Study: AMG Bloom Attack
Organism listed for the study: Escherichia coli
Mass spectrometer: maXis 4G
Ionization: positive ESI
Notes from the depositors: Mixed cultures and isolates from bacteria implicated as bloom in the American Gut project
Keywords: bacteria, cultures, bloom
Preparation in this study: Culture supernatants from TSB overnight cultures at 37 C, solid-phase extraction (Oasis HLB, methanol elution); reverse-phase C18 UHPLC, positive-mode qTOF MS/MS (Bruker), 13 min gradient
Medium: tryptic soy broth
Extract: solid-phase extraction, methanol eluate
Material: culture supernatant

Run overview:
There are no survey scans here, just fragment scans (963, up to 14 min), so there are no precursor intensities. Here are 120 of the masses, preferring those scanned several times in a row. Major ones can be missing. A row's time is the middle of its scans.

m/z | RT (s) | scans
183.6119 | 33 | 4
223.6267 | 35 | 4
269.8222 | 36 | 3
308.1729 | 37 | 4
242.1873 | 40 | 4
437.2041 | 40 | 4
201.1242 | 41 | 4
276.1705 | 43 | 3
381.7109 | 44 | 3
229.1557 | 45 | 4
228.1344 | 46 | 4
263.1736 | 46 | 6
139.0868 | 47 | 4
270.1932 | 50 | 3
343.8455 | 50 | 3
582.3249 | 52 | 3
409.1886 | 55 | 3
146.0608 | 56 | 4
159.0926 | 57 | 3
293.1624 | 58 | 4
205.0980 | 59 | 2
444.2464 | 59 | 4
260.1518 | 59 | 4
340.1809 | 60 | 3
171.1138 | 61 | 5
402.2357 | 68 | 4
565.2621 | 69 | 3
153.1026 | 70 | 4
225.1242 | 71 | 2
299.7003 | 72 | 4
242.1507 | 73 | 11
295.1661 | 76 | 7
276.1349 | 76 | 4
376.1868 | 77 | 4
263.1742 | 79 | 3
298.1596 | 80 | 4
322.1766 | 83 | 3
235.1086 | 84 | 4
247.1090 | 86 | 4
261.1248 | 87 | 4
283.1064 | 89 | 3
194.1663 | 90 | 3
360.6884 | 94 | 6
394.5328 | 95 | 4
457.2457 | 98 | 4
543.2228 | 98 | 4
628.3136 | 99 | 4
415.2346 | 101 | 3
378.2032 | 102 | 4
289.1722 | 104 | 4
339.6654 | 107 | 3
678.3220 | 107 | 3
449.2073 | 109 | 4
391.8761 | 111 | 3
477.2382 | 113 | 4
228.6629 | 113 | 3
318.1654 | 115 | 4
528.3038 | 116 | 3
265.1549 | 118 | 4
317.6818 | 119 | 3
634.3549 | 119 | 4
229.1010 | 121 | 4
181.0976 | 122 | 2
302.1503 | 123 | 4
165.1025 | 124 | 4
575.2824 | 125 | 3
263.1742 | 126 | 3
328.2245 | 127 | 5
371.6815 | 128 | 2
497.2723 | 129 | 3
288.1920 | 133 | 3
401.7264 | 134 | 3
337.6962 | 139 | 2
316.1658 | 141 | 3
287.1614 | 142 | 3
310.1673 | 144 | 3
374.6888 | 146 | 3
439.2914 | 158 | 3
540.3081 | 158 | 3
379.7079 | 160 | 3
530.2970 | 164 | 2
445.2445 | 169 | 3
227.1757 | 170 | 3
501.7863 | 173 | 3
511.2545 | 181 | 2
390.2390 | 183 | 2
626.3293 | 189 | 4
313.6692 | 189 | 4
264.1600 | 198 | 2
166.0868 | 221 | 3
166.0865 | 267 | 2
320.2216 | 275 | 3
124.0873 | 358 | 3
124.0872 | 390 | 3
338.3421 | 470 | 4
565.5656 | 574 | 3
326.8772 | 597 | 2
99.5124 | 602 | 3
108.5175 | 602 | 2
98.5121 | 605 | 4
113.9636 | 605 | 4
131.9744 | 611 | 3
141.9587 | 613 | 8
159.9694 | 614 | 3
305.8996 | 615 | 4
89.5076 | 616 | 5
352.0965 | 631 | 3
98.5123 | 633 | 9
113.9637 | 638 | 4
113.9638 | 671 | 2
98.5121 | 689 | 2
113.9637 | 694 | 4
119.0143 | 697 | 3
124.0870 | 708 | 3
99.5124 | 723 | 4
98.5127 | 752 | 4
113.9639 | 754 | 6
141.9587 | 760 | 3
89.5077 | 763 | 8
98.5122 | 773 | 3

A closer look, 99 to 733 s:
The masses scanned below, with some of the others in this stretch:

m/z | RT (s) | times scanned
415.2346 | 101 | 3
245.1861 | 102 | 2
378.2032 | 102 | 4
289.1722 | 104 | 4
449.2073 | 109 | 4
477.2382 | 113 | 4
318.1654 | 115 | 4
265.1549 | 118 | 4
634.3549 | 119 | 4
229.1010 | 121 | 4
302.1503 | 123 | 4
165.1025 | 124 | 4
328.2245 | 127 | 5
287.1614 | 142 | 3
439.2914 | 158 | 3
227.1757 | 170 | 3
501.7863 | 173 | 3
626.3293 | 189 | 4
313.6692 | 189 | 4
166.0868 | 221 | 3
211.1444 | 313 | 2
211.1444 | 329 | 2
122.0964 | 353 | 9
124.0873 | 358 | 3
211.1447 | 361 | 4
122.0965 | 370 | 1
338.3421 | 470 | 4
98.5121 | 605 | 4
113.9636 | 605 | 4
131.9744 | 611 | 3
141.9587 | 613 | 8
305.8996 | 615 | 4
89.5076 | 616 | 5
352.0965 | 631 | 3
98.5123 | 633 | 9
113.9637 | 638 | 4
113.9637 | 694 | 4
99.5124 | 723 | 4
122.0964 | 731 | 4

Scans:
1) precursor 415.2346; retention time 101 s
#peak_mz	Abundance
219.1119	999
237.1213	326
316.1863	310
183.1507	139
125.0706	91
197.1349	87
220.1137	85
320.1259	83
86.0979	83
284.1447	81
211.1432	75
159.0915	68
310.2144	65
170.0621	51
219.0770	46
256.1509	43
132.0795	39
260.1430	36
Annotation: By mass alone: 86.0979 C5H12N+. Candidate ion formulas, none certain: C22H31N4O4+ 0.13.

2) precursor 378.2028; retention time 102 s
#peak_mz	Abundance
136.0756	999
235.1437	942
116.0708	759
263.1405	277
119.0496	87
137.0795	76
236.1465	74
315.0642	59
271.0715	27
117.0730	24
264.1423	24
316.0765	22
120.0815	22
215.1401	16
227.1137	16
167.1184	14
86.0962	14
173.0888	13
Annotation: C19H28N3O5+; most likely C19H27N3O5 as [M+H]+. No structure assigned.
Possible structures for C19H27N3O5 [M+H]+ (probability): Val-Tyr-Pro, CC(C)C(N)C(=O)NC(Cc1ccc(O)cc1)C(=O)N1CCCC1C(=O)O, p=27%; Tyr-Val-Pro, CC(C)C(NC(=O)C(N)Cc1ccc(O)cc1)C(=O)N1CCCC1C(=O)O, p=20%; none of these, p=53%
Peak formulas, by exact mass: 116.0708: C5H10NO2+; 119.0496: C8H7O+; 136.0756: C8H10NO+; 235.1437: C13H19N2O2+ (C6H9NO3 lost); 263.1405: C14H19N2O3+ (C5H9NO2 lost)

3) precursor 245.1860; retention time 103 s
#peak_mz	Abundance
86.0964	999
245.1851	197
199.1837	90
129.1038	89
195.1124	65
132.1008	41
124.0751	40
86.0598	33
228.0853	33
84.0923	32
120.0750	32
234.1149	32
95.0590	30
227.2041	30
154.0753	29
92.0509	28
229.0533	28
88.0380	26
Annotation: Tentatively Leucylleucine, CC(C)CC(N)C(=O)NC(CC(C)C)C(=O)O or a related isomer (C12H24N2O3, [M+H]+).
Possible structures for C12H24N2O3 [M+H]+ (probability): Leucylleucine, CC(C)CC(N)C(=O)NC(CC(C)C)C(=O)O, p=50%; H-Leu-Ile-OH, CCC(C)C(NC(=O)C(N)CC(C)C)C(=O)O, p=7%; H-Ile-Leu-OH, CCC(C)C(N)C(=O)NC(CC(C)C)C(=O)O, p=4%; none of these, p=39%
Peak formulas, by exact mass: 86.0964: C5H12N+ (C7H13NO3 lost); 129.1038: C6H13N2O+ (C6H12O2 lost); 132.1008: C6H14NO2+ (C6H11NO lost); 245.1851: precursor

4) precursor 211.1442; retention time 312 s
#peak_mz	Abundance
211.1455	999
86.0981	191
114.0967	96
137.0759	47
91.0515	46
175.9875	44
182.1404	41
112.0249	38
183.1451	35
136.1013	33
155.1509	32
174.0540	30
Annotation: Ion formula probably C11H19N2O2+.

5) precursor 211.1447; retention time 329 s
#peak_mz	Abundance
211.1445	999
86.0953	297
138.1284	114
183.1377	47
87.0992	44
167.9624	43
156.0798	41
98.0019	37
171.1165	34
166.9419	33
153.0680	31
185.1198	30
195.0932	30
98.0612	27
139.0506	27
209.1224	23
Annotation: C11H19N2O2+; most likely C11H18N2O2 as [M+H]+. No structure assigned.
Peak formulas, by exact mass: 86.0953: C5H12N+ (C6H7NO2 lost); 98.0612: C5H8NO+ (C6H11NO lost); 138.1284: C9H16N+ (C2H3NO2 lost); 139.0506: C6H7N2O2+ (C5H12 lost); 211.1445: precursor

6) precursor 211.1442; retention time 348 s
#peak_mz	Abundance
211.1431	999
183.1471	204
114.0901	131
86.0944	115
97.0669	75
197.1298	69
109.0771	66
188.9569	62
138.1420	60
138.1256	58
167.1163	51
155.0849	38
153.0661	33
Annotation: Ion formula C11H19N2O2+; adduct and structure open.

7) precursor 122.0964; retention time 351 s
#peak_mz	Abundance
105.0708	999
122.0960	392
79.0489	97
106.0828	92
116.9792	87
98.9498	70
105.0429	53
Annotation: Ion formula C8H12N+; adduct and structure open. A better scan would help confirm this.
Peak formulas, by exact mass: 105.0708: C8H9+ (NH3 lost); 122.0960: precursor

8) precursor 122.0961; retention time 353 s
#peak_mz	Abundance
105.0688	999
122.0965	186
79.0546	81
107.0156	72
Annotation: Ion formula C8H12N+; adduct and structure open. Likely class: Benzene and substituted derivatives. A better scan would help confirm this.
Peak formulas, by exact mass: 79.0546: C6H7+ (C2H5N lost); 105.0688: C8H9+ (NH3 lost); 122.0965: precursor

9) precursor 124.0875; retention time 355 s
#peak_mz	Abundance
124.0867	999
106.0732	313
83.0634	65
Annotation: Ion formula C6H10N3+; adduct and structure open. A better scan would help confirm this.

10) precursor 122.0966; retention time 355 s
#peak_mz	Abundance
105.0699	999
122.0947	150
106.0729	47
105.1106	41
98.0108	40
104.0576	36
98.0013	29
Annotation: Ion formula C8H12N+; adduct and structure open. Likely class: Benzene and substituted derivatives.
Peak formulas, by exact mass: 105.0699: C8H9+ (NH3 lost)

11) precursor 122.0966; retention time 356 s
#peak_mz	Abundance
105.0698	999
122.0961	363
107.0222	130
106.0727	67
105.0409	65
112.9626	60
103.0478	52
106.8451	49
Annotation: Ion formula C8H12N+; adduct and structure open. A better scan would help confirm this.
Peak formulas, by exact mass: 105.0698: C8H9+ (NH3 lost); 122.0961: precursor

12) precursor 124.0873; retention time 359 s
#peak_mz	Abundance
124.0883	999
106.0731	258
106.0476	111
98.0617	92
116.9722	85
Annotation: Ion formula C6H10N3+; adduct and structure open. A better scan would help confirm this.

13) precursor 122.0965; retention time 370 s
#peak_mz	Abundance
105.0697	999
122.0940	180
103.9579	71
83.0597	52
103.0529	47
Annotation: Ion formula C8H12N+; adduct and structure open.
Peak formulas, by exact mass: 105.0697: C8H9+ (NH3 lost)

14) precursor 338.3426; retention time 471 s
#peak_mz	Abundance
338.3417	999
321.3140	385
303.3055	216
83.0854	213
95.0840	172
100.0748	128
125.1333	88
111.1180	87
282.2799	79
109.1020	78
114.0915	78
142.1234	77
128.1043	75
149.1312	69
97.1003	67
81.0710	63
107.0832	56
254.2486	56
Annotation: C22H44NO+; most likely C22H43NO as [M+H]+. No structure assigned. Likely class: Fatty Acyls.
Peak formulas, by exact mass: 81.0710: C6H9+; 83.0854: C6H11+; 95.0840: C7H11+; 97.1003: C7H13+; 100.0748: C5H10NO+; 109.1020: C8H13+; 111.1180: C8H15+; 114.0915: C6H12NO+; 125.1333: C9H17+; 142.1234: C8H16NO+ (C14H28 lost); 149.1312: C11H17+; 254.2486: C16H32NO+ (C6H12 lost); 282.2799: C18H36NO+ (C4H8 lost); 303.3055: C22H39+ (H2O + NH3 lost); 321.3140: C22H41O+ (NH3 lost); 338.3417: precursor

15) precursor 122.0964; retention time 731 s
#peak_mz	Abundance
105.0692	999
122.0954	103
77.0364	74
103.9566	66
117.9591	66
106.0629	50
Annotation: Ion formula C8H12N+; adduct and structure open. Likely class: Benzene and substituted derivatives.
Peak formulas, by exact mass: 105.0692: C8H9+ (NH3 lost); 122.0954: precursor

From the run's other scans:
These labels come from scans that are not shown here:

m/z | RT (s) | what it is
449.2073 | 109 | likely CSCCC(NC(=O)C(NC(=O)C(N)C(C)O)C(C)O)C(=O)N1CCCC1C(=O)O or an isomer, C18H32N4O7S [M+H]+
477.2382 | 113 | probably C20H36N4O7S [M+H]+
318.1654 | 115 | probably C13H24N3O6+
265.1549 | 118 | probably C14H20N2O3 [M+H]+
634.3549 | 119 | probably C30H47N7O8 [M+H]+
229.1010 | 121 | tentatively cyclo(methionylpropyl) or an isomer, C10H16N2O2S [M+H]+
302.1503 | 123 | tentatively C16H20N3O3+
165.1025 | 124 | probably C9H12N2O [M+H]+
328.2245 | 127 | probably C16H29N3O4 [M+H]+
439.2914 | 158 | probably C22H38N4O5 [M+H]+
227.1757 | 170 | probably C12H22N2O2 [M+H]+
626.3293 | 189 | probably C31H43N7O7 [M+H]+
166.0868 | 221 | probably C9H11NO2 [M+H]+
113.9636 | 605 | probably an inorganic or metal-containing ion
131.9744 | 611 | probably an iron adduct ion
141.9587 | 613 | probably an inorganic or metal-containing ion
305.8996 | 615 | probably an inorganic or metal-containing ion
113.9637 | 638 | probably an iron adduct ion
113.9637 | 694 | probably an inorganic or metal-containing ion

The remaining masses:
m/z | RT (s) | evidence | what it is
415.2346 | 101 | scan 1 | no label
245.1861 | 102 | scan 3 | tentatively Leucylleucine or an isomer, C12H24N2O3 [M+H]+
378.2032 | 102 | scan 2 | probably C19H27N3O5 [M+H]+
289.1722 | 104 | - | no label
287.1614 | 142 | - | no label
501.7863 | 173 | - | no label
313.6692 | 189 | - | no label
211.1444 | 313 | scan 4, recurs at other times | tentatively C11H19N2O2+ (perhaps background, or a peak's tail)
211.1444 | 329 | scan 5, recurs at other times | probably C11H18N2O2 [M+H]+ (perhaps background, or a peak's tail)
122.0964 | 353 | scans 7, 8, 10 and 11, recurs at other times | probably C8H12N+ (perhaps background, or a peak's tail)
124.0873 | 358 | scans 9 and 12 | probably C6H10N3+
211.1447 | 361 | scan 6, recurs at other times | probably C11H19N2O2+ (perhaps background, or a peak's tail)
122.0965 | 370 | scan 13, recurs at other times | C8H12N+ (perhaps background, or a peak's tail)
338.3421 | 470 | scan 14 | probably C22H43NO [M+H]+
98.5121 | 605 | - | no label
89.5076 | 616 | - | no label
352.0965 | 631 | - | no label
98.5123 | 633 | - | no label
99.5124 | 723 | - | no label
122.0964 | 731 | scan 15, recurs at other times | C8H12N+ (perhaps background, or a peak's tail)